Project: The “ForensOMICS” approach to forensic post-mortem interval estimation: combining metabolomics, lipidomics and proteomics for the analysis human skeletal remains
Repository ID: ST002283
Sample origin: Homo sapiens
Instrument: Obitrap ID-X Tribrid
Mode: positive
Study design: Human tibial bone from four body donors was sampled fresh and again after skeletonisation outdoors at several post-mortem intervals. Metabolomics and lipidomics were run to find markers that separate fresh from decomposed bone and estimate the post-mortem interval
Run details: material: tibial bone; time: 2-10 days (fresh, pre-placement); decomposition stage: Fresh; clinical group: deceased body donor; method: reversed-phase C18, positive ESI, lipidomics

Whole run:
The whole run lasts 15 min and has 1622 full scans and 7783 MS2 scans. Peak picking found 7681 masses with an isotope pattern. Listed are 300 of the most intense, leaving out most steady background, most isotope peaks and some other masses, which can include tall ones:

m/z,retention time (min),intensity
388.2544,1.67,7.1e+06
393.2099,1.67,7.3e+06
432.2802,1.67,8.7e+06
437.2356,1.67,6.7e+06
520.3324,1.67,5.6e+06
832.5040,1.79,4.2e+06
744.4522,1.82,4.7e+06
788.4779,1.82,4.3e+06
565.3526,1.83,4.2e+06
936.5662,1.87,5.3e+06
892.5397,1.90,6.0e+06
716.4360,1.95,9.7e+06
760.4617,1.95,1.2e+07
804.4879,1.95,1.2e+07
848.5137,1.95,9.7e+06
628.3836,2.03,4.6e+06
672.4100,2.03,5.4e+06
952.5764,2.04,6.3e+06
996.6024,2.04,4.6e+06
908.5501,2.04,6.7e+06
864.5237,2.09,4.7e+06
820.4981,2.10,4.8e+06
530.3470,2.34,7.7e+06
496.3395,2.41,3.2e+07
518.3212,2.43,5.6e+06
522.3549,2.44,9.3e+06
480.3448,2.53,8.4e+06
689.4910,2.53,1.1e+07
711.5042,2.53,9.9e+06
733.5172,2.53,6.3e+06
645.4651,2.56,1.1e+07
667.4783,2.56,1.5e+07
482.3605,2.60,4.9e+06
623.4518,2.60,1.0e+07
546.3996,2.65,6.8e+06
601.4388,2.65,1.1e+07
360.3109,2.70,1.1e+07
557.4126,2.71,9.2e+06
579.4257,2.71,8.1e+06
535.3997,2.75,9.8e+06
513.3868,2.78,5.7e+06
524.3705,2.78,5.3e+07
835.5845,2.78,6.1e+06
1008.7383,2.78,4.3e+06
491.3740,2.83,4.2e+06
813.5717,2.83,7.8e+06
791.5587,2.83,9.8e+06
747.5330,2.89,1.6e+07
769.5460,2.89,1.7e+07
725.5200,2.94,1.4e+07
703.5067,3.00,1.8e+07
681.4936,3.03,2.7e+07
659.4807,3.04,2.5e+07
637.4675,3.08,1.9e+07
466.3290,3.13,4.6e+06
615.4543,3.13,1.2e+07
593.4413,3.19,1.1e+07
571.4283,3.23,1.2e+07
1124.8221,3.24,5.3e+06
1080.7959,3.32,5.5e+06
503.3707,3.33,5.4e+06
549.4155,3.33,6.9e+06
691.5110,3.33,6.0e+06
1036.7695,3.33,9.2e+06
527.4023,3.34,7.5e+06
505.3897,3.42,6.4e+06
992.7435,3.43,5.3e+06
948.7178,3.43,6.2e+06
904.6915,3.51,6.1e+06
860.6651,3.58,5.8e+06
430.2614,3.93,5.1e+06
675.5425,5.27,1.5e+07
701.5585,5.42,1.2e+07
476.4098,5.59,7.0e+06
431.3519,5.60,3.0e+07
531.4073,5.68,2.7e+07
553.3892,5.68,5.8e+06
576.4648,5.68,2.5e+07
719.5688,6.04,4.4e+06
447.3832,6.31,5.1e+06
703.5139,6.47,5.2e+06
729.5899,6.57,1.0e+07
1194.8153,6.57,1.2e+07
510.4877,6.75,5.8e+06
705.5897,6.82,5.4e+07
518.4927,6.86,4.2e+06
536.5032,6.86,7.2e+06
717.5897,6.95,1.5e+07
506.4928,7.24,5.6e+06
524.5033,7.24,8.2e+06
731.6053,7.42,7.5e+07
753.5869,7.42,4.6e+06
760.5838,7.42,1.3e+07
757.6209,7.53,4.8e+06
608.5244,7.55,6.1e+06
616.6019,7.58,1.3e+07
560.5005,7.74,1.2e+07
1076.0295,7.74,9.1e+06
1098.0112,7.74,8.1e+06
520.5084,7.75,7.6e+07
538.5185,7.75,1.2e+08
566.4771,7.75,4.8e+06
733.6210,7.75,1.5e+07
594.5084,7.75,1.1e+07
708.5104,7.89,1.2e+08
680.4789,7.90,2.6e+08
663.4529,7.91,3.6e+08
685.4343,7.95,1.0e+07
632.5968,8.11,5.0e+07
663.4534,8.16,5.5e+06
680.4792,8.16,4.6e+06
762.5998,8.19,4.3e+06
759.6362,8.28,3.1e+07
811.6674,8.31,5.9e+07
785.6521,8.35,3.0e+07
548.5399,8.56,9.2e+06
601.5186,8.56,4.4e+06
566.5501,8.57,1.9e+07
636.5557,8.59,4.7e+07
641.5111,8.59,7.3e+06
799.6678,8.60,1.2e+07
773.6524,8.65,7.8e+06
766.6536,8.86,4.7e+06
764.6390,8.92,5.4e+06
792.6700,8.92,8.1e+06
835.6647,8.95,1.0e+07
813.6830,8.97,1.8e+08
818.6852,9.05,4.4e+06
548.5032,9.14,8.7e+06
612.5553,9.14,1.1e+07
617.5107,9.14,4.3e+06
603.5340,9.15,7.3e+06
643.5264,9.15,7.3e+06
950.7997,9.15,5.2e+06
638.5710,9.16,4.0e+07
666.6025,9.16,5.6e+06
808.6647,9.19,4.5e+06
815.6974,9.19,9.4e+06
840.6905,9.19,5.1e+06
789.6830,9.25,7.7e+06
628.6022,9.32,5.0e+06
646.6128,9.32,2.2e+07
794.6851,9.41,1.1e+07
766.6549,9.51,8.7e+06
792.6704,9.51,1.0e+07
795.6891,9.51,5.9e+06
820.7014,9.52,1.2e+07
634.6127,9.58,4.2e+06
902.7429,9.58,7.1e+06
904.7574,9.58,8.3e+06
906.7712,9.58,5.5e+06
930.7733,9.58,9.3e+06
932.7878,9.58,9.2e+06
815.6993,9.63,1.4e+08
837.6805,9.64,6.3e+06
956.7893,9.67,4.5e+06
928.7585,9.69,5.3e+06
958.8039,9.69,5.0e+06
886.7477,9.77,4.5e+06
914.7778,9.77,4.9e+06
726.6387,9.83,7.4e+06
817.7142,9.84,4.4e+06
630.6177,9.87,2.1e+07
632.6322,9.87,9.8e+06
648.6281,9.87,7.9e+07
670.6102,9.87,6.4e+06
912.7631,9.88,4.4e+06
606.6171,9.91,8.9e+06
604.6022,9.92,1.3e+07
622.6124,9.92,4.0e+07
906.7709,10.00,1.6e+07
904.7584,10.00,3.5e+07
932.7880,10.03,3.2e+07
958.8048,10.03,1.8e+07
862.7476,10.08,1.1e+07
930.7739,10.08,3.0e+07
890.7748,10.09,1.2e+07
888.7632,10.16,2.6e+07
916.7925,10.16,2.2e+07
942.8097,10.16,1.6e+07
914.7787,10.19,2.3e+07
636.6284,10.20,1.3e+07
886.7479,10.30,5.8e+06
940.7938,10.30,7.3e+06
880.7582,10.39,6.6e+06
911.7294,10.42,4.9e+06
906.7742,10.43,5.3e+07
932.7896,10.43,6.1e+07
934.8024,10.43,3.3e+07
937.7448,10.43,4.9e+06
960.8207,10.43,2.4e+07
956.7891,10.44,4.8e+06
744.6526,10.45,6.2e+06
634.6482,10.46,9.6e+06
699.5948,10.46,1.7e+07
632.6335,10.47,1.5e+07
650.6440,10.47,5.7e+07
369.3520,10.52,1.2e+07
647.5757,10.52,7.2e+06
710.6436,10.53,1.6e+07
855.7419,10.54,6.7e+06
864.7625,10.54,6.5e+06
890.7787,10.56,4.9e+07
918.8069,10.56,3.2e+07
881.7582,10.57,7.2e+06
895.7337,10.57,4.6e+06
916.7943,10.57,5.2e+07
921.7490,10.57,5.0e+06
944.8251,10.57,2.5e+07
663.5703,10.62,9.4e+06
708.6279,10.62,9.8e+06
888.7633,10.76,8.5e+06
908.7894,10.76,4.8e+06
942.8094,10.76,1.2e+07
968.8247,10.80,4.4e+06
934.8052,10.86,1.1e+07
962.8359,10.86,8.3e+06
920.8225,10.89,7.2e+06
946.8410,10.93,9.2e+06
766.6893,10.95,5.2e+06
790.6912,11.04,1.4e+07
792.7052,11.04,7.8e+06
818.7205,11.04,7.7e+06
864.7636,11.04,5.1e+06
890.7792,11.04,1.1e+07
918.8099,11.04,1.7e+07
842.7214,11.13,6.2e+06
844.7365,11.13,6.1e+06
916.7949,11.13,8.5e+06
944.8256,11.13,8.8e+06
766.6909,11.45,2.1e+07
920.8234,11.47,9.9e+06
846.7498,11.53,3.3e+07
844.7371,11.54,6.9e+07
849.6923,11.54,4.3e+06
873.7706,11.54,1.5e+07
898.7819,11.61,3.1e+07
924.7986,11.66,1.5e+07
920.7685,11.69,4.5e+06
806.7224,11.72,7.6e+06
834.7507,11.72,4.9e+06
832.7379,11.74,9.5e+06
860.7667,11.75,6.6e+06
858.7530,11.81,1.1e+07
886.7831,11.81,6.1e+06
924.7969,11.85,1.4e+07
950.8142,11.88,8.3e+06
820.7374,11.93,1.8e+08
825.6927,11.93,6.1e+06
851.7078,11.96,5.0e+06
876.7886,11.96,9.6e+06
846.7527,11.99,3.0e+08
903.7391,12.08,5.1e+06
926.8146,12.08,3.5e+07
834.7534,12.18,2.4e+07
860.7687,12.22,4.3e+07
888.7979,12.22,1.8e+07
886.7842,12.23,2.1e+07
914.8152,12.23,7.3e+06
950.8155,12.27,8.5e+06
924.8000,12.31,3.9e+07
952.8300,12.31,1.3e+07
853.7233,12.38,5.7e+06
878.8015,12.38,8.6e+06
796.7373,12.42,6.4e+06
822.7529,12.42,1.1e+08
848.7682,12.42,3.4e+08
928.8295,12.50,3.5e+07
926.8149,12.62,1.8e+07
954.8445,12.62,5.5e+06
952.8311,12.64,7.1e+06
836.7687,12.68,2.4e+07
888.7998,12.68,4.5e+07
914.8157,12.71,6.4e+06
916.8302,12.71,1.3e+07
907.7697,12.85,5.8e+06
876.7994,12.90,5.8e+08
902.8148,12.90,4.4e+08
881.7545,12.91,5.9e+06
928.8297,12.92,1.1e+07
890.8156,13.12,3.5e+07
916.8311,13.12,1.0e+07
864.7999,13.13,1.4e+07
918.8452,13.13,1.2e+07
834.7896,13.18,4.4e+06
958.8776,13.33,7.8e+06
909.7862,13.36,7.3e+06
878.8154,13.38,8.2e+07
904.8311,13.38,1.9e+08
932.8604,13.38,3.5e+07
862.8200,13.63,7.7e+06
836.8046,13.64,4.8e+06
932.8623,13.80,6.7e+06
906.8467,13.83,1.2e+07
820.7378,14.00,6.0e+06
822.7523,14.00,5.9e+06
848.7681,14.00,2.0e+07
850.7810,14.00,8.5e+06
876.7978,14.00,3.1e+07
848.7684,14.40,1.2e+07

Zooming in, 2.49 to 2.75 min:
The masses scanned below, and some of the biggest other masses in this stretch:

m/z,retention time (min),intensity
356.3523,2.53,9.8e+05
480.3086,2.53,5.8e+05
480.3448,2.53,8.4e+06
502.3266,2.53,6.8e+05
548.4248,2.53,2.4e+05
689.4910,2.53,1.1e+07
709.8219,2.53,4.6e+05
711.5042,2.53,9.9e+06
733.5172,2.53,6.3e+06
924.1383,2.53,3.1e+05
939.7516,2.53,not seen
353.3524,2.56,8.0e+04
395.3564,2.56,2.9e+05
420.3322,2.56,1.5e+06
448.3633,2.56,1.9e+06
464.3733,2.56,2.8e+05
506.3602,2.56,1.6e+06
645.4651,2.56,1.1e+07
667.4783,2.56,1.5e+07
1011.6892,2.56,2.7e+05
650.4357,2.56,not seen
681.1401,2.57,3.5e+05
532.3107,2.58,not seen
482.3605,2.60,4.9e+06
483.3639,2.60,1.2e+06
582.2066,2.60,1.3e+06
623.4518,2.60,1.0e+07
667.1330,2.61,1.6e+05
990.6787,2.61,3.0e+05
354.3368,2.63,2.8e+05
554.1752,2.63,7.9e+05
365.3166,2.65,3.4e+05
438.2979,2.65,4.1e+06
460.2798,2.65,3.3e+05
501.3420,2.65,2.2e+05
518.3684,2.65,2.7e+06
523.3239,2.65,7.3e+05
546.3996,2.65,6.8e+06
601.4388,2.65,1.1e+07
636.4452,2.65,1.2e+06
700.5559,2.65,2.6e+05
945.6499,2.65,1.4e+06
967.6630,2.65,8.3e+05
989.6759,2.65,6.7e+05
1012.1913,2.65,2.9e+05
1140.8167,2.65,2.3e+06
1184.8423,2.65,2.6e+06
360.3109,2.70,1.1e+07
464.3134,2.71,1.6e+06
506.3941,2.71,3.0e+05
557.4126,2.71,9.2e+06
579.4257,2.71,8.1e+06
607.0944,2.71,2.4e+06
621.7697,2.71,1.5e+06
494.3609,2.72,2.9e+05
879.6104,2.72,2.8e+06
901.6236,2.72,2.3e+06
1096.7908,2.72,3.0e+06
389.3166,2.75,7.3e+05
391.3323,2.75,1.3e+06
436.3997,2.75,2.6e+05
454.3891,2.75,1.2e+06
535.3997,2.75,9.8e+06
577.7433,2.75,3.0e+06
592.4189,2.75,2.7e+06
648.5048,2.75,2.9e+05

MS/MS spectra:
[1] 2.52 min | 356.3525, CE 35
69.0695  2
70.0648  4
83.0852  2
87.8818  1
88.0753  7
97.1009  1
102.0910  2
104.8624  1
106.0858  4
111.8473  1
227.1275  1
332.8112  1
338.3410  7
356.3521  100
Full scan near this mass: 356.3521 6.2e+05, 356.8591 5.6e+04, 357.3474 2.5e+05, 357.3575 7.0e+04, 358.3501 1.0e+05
[M+H]+ of C22H45NO2; probably n-oleyldiethanolamine, CCCCCCCCC=CCCCCCCCCN(CCO)CCO or a near isomer.
Assigned peaks:
69.0695: C5H9+
70.0648: C4H8N+
83.0852: C6H11+
88.0753: C4H10NO+
97.1009: C7H13+
102.0910: C5H12NO+
106.0858: C4H12NO2+
338.3410: C22H44NO+ loss of H2O
356.3521: C22H46NO2+ precursor

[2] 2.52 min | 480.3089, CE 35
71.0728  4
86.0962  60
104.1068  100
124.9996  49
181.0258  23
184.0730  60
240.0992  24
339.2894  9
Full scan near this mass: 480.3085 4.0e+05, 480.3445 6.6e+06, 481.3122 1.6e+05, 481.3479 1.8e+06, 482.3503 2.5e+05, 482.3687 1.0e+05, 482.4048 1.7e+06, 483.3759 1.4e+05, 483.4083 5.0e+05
The ion is C23H47NO7P+.
Assigned peaks:
86.0962: C5H12N+
104.1068: C5H14NO+
124.9996: C2H6O4P+
181.0258: C5H10O5P+
184.0730: C5H15NO4P+
240.0992: C8H19NO5P+
339.2894: C21H39O3+

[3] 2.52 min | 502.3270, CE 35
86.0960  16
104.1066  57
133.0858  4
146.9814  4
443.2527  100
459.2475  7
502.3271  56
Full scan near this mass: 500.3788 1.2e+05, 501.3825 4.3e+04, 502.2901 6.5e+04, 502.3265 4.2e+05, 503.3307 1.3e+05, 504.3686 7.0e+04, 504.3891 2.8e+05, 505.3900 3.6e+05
Likely formula C24H50NO6P ([M+Na]+, ion C24H50NNaO6P+). Class: Glycerophospholipids.
Assigned peaks:
86.0960: C5H12N+
104.1066: C5H14NO+
146.9814: C2H5NaO4P+
443.2527: C21H41NaO6P+ loss of C3H9N
502.3271: C24H50NNaO6P+ precursor

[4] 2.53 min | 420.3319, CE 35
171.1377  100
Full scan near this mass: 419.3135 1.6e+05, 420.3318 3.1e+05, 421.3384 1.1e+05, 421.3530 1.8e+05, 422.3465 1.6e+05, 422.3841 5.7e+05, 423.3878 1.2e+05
[M+NH4]+ of C22H42O6; best candidate, uncertain: Triethylene glycol bis(2-ethylhexanoate), CCCCC(CC)C(=O)OCCOCCOCCOC(=O)C(CC)CCCC.
Assigned peaks:
171.1377: C10H19O2+
Ranked candidates for C22H42O6 [M+NH4]+:
0.60 Triethylene glycol bis(2-ethylhexanoate), CCCCC(CC)C(=O)OCCOCCOCCOC(=O)C(CC)CCCC
0.40 other

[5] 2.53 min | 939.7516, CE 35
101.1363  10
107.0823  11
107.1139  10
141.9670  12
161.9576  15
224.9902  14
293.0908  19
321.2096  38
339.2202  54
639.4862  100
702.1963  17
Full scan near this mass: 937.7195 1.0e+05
Tentative composition C54H104N2O8P+.

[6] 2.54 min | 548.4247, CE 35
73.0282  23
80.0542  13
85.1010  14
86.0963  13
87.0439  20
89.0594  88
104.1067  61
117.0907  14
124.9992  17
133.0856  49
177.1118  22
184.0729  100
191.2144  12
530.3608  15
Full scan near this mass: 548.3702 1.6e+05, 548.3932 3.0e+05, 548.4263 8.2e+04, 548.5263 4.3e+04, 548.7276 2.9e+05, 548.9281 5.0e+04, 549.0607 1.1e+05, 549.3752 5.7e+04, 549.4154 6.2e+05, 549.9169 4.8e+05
Low-mass fragments fit 117.0907 C6H13O2+, 104.1067 C5H14NO+, 89.0594 C4H9O2+, 87.0439 C4H7O2+, 86.0963 C5H12N+, 85.1010 C6H13+, 73.0282 C3H5O2+. Possible markers: 104.1067 (choline), 89.0594 (polyethylene glycol unit). No confident formula. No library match. The spectrum may be mixed.

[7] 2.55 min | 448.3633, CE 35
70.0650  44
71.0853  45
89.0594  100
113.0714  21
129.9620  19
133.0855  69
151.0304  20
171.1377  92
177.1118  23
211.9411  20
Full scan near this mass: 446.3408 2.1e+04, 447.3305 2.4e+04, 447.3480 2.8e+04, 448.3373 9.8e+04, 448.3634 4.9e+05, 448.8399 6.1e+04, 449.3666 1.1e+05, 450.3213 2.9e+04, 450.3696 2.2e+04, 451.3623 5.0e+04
Candidate ion formulas, none certain: C24H50NO6+, score 0.58. Assuming C24H50NO6+: assigned ions: 171.1377 C10H19O2+, 71.0853 C5H11+. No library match.

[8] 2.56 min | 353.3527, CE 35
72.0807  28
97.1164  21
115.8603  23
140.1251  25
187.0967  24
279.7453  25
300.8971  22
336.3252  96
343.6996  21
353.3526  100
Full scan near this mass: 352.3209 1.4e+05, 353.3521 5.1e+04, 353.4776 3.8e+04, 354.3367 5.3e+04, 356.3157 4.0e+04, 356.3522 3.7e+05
Tentative composition C22H45N2O+.

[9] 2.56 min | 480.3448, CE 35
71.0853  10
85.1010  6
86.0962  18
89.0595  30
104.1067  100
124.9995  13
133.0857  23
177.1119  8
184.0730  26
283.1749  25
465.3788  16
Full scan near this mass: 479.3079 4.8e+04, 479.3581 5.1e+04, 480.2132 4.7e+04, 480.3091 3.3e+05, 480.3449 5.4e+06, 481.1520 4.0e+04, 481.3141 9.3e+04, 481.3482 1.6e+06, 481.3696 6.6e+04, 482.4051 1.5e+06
Elutes with scan 3, and the two masses fit one molecule, C24H50NO6P, as [M+Na]+ there and [M+H]+ here. A weak lead: LPC O-16:1, C24H50NO6P, [M+H]+.
Assigned peaks:
71.0853: C5H11+
85.1010: C6H13+
86.0962: C5H12N+
104.1067: C5H14NO+
124.9995: C2H6O4P+
184.0730: C5H15NO4P+

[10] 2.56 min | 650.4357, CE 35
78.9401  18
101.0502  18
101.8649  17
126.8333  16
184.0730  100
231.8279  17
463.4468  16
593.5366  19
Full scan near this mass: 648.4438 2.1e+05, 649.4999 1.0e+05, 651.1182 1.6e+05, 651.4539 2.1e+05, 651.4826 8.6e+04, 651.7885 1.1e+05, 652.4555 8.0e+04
Tentative composition C33H65NO9P+. Class: Glycerophospholipids. A better scan would help confirm this.
Assigned peaks:
184.0730: C5H15NO4P+

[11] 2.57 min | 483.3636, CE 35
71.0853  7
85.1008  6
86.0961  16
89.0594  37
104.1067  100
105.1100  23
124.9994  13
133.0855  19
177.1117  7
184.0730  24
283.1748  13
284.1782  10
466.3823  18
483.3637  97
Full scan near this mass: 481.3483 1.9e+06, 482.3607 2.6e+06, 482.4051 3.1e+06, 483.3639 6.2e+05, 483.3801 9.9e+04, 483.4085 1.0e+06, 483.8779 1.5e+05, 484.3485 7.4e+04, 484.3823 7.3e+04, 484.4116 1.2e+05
Likely the lipid LPC O-16:0 (C24H52NO6P, [M+H]+). The selected precursor is its M+1 isotope peak. The spectrum may be mixed.

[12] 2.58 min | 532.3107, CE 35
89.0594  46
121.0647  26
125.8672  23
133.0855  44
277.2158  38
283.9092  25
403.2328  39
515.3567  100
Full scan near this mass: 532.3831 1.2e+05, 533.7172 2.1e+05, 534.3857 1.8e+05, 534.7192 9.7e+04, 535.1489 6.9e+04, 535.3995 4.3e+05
Tentative composition C26H46NO10+. The call may need more than this one scan.
Assigned peaks:
89.0594: C4H9O2+
121.0647: C8H9O+
277.2158: C18H29O2+
403.2328: C20H35O8+

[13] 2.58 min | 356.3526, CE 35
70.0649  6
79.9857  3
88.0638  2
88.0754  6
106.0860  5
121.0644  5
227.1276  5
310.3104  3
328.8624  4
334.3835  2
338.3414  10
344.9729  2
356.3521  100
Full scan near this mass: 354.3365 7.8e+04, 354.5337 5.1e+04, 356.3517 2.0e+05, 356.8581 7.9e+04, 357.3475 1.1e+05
Tentative composition C22H46NO2+.
Assigned peaks:
70.0649: C4H8N+
88.0754: C4H10NO+
106.0860: C4H12NO2+
310.3104: C20H40NO+ loss of C2H6O
338.3414: C22H44NO+ loss of H2O
356.3521: C22H46NO2+ precursor
Ranked candidates for C22H45NO2 [M+H]+:
0.10 n-oleyldiethanolamine, CCCCCCCCC=CCCCCCCCCN(CCO)CCO
0.90 other

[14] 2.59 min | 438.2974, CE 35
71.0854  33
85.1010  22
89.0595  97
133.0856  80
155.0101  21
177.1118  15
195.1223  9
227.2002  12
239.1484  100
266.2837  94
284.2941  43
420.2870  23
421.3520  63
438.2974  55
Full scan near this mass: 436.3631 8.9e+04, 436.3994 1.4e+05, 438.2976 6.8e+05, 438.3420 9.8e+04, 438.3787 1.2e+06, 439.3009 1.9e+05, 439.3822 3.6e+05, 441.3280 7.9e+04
The ion is C21H45NO6P+. Class: Glycerophospholipids. The spectrum may be mixed.
Assigned peaks:
71.0854: C5H11+
85.1010: C6H13+
155.0101: C3H8O5P+
227.2002: C14H27O2+
266.2837: C18H36N+
284.2941: C18H38NO+
420.2870: C21H43NO5P+ loss of H2O
438.2974: C21H45NO6P+ precursor

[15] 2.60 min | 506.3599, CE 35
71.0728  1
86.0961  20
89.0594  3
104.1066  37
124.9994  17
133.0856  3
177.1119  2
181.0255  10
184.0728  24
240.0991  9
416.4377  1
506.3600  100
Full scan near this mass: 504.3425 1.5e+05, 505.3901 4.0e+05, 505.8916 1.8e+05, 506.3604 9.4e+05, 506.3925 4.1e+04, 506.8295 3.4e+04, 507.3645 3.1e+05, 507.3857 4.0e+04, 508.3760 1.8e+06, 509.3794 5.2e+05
Lipid LPC O-18:2 (C26H52NO6P, [M+H]+); chains and positions are not fixed.
Assigned peaks:
86.0961: C5H12N+
104.1066: C5H14NO+
124.9994: C2H6O4P+
181.0255: C5H10O5P+
184.0728: C5H15NO4P+
240.0991: C8H19NO5P+
506.3600: C26H53NO6P+ precursor

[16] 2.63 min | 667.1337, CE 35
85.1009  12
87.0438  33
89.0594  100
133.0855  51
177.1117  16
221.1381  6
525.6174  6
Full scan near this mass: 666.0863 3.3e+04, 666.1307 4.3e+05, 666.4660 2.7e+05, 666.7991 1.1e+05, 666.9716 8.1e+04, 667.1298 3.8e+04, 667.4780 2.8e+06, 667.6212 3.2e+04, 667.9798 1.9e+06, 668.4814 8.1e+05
Candidate ion formulas, none certain: C25H31O21+, score 0.91. Top candidate: [M+H]+ of C25H30O21. Assuming C25H31O21+: fragment formulas: 221.1381 C10H21O5+, 177.1117 C8H17O4+, 89.0594 C4H9O2+, 87.0438 C4H7O2+, 85.1009 C6H13+. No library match. The spectrum may be mixed.

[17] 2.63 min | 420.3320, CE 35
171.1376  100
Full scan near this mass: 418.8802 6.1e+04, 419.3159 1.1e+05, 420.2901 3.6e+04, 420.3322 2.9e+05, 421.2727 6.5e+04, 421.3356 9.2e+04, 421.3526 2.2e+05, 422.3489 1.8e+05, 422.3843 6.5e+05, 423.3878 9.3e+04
[M+NH4]+ of C22H42O6; best candidate, uncertain: Triethylene glycol bis(2-ethylhexanoate), CCCCC(CC)C(=O)OCCOCCOCCOC(=O)C(CC)CCCC.
Assigned peaks:
171.1376: C10H19O2+
Ranked candidates for C22H42O6 [M+NH4]+:
0.60 Triethylene glycol bis(2-ethylhexanoate), CCCCC(CC)C(=O)OCCOCCOCCOC(=O)C(CC)CCCC
0.40 other

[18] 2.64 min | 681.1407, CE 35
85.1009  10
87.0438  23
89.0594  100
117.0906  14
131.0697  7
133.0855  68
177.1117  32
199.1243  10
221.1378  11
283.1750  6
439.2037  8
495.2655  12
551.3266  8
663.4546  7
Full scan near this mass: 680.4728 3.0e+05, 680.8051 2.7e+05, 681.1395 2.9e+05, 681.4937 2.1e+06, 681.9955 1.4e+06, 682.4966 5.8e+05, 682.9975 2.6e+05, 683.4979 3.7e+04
Low-mass fragments fit 131.0697 C6H11O3+, 117.0906 C6H13O2+, 89.0594 C4H9O2+, 87.0438 C4H7O2+, 85.1009 C6H13+. Possible markers: 89.0594 (polyethylene glycol unit). Candidate ion formulas, none certain: C28H29N2O18+, score 0.16. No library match. The spectrum may be mixed.

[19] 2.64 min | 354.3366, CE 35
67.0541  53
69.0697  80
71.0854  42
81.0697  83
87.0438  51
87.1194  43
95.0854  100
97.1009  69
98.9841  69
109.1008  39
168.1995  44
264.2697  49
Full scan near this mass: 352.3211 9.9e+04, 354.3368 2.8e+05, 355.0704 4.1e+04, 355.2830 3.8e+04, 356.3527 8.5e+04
The ion is C22H44NO2+.
Assigned peaks:
67.0541: C5H7+
69.0697: C5H9+
71.0854: C5H11+
81.0697: C6H9+
87.0438: C4H7O2+
95.0854: C7H11+
97.1009: C7H13+
109.1008: C8H13+

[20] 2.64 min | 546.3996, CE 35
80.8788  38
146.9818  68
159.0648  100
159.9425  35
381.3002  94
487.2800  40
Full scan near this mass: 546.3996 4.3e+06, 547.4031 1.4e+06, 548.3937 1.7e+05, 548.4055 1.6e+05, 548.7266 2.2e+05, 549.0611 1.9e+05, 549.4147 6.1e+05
Likely formula C29H52O8 ([M+NH4]+, ion C29H56NO8+). A better scan would help confirm this.
Assigned peaks:
159.0648: C7H11O4+
381.3002: C23H41O4+
Ranked candidates for C29H52O8 [M+NH4]+:
0.40 CCCCCCCCCc1ccc(OCCOCCOCCOCCOCCOCCOCCO)cc1
0.07 CCCCCCC(C)(C)c1ccc(OCCOCCOCCOCCOCCOCCOCCO)cc1
0.04 CCCCCCCCCc1ccccc1OCCOCCOCCOCCOCCOCCOCCO
0.49 other

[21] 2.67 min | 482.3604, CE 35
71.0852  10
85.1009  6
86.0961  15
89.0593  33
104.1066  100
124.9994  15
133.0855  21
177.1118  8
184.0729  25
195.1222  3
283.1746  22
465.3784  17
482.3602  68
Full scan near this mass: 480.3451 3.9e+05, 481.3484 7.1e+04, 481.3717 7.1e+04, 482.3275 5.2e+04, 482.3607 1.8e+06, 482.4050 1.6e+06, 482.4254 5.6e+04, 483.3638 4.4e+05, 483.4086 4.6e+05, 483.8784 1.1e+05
A weak lead: LPC O-16:0, C24H52NO6P, [M+H]+.
Assigned peaks:
71.0852: C5H11+
85.1009: C6H13+
86.0961: C5H12N+
104.1066: C5H14NO+
124.9994: C2H6O4P+
184.0729: C5H15NO4P+
482.3602: C24H53NO6P+ precursor

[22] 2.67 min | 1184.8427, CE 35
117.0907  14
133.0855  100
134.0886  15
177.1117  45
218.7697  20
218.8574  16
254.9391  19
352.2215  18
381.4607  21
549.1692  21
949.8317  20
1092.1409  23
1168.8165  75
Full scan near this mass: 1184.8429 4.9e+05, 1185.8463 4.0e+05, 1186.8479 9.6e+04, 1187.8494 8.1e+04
Low-mass fragments fit 117.0907 C6H13O2+. No confident formula. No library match.

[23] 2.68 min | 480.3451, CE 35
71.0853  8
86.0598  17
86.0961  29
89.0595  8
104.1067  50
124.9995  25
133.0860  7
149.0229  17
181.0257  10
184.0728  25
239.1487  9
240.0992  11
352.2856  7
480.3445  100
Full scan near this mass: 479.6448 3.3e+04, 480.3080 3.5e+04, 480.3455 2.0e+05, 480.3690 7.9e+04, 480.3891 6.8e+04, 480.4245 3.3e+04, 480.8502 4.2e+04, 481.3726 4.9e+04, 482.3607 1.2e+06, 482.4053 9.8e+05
Appears at about the same time as scan 3, and the two masses fit one molecule, C24H50NO6P, as [M+Na]+ there and [M+H]+ here. The ion is then C24H51NO6P+.
Assigned peaks:
71.0853: C5H11+
86.0598: C4H8NO+
86.0961: C5H12N+
104.1067: C5H14NO+
124.9995: C2H6O4P+
149.0229: C8H5O3+
181.0257: C5H10O5P+
184.0728: C5H15NO4P+
240.0992: C8H19NO5P+
480.3445: C24H51NO6P+ precursor

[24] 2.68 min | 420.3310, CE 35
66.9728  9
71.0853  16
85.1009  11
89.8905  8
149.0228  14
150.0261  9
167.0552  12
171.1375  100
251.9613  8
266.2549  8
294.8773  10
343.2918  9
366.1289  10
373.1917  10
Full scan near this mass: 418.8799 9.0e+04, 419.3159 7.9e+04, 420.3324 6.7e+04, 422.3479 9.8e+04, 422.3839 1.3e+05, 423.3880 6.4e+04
Tentative composition C22H46NO6+.
Assigned peaks:
71.0853: C5H11+
85.1009: C6H13+
167.0552: C5H11O6+
171.1375: C10H19O2+
Ranked candidates for C22H42O6 [M+NH4]+:
0.08 Triethylene glycol bis(2-ethylhexanoate), CCCCC(CC)C(=O)OCCOCCOCCOC(=O)C(CC)CCCC
0.03 Span 40, CCCCCCCCCCCCCCCC(=O)OCC(O)C1OCC(O)C1O
0.89 other

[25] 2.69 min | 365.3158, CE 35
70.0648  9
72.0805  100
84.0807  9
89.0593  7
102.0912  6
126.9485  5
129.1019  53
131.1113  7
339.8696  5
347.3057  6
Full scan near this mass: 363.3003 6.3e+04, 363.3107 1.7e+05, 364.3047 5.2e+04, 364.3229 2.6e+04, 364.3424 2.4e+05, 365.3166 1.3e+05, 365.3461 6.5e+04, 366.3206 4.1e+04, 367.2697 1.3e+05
C22H41N2O2+ fits the precursor's mass; [M+H]+ of C22H40N2O2. Structure not assigned.
Assigned peaks:
70.0648: C4H8N+
72.0805: C4H10N+
84.0807: C5H10N+
102.0912: C5H12NO+
129.1019: C6H13N2O+
347.3057: C22H39N2O+ loss of H2O

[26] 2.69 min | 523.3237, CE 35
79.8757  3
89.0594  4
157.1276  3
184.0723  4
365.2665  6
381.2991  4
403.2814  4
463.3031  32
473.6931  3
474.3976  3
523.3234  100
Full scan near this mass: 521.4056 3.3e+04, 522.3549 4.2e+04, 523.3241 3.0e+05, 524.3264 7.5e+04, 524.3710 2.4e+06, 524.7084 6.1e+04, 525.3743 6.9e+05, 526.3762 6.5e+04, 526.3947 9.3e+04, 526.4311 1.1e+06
Likely formula C27H48O8 ([M+Na]+, ion C27H48NaO8+).
Assigned peaks:
381.2991: C23H41O4+
523.3234: C27H48NaO8+ precursor

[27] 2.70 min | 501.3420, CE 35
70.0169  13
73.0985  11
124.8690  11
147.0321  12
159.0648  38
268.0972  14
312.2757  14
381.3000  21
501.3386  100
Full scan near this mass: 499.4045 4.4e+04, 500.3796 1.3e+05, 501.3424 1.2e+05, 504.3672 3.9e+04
Appears at about the same time as scan 26, and the two masses fit one molecule, C27H48O8, as [M+Na]+ there and [M+H]+ here. The ion is then C27H49O8+.

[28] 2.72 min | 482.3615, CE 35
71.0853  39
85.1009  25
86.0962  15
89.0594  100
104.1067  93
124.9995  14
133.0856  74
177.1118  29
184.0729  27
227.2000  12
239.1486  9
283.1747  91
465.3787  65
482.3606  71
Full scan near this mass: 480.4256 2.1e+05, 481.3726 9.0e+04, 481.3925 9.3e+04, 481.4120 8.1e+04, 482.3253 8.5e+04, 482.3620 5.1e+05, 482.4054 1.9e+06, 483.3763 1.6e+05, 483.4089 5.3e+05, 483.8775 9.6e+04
Likely the lipid LPC O-16:0 (C24H52NO6P, [M+H]+). A better scan would help confirm this. The spectrum may be mixed.
Assigned peaks:
71.0853: C5H11+
85.1009: C6H13+
86.0962: C5H12N+
104.1067: C5H14NO+
124.9995: C2H6O4P+
184.0729: C5H15NO4P+
227.2000: C14H27O2+
482.3606: C24H53NO6P+ precursor

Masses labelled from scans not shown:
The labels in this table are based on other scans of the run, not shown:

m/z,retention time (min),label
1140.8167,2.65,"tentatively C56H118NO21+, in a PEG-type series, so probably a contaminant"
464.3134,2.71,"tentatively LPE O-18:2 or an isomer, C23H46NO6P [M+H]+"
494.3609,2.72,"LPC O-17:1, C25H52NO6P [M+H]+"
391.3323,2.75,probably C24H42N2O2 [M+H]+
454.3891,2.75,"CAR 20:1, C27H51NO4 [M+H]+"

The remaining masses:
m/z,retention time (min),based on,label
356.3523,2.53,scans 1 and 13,"likely n-oleyldiethanolamine or an isomer, C22H45NO2 [M+H]+, usually a lab contaminant"
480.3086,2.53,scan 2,C23H47NO7P+
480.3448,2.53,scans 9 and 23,"tentatively LPC O-16:1, C24H50NO6P [M+H]+"
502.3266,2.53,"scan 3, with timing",probably [M+Na]+ of the molecule that gives 480.3448 (tentatively LPC O-16:1)
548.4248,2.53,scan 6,unknown
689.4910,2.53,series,"probably an ethoxylated polymer, in a series 44.026 Da apart in neutral mass"
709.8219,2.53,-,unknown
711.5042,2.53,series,"probably an ethoxylated polymer, in a series 44.026 Da apart in neutral mass"
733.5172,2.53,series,"probably an ethoxylated polymer, in a series 44.026 Da apart in neutral mass"
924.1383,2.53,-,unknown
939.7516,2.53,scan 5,"tentatively C54H104N2O8P+ (not in the survey scan, so doubtful)"
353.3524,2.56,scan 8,tentatively C22H45N2O+
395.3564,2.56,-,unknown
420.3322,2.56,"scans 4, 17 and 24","tentatively Triethylene glycol bis(2-ethylhexanoate), C22H42O6 [M+NH4]+, usually a lab contaminant"
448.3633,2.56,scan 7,unknown
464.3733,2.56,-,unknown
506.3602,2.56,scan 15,"LPC O-18:2, C26H52NO6P [M+H]+"
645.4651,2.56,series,"probably an ethoxylated polymer, in a series 44.026 Da apart in neutral mass"
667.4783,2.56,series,"probably an ethoxylated polymer, in a series 44.026 Da apart in neutral mass"
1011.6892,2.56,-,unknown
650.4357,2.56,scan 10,"tentatively C33H65NO9P+ (not in the survey scan, so doubtful)"
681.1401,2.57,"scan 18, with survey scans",probably an isotope peak of 680.4731
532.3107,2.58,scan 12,"tentatively C26H46NO10+ (not in the survey scan, so doubtful)"
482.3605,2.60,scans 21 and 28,"likely LPC O-16:0, C24H52NO6P [M+H]+ (the spectrum may be mixed)"
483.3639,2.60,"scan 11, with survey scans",probably an isotope peak of 482.3605
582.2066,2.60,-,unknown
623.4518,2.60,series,"probably an ethoxylated polymer, in a series 44.026 Da apart in neutral mass"
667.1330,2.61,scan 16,unknown
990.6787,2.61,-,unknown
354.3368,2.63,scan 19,C22H44NO2+
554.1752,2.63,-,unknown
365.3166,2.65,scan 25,probably C22H40N2O2 [M+H]+
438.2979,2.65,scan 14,C21H45NO6P+ (the spectrum may be mixed)
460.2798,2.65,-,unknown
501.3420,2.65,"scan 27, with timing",probably [M+H]+ of the molecule that gives 523.3239 (C27H48O8)
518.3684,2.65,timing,probably [M+NH4]+ of the molecule that gives 523.3239 (C27H48O8)
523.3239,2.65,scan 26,probably C27H48O8 [M+Na]+
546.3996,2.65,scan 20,"probably C29H52O8 [M+NH4]+, in a PEG-type series, so probably a contaminant"
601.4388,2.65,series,"probably an ethoxylated polymer, in a series 44.026 Da apart in neutral mass"
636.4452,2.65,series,"probably an ethoxylated polymer, in a series 44.026 Da apart in neutral mass"
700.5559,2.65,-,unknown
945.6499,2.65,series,"probably an ethoxylated polymer, in a series 44.026 Da apart in neutral mass"
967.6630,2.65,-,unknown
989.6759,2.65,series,"probably an ethoxylated polymer, in a series 44.026 Da apart in neutral mass"
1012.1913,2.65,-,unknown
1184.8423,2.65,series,"probably an ethoxylated polymer, in a series 44.026 Da apart in neutral mass"
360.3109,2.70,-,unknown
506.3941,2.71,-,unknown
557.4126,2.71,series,"probably an ethoxylated polymer, in a series 44.026 Da apart in neutral mass"
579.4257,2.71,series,"probably an ethoxylated polymer, in a series 44.026 Da apart in neutral mass"
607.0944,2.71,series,"probably an ethoxylated polymer, in a series 44.026 Da apart in neutral mass"
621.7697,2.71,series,"probably an ethoxylated polymer, in a series 44.026 Da apart in neutral mass"
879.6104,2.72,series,"probably an ethoxylated polymer, in a series 44.026 Da apart in neutral mass"
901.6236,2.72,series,"probably an ethoxylated polymer, in a series 44.026 Da apart in neutral mass"
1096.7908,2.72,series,"probably an ethoxylated polymer, in a series 44.026 Da apart in neutral mass"
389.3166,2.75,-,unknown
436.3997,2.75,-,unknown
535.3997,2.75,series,"probably an ethoxylated polymer, in a series 44.026 Da apart in neutral mass"
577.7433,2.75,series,"probably an ethoxylated polymer, in a series 44.026 Da apart in neutral mass"
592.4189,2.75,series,"probably an ethoxylated polymer, in a series 44.026 Da apart in neutral mass"
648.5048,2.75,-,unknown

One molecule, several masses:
- At 2.53 min, 2 masses probably come from one molecule, tentatively LPC O-16:1 (C24H50NO6P): 480.3448 [M+H]+ and 502.3266 [M+Na]+.
- At 2.65 min, 3 masses probably come from one molecule, C27H48O8: 523.3239 [M+Na]+, 501.3420 [M+H]+ and 518.3684 [M+NH4]+.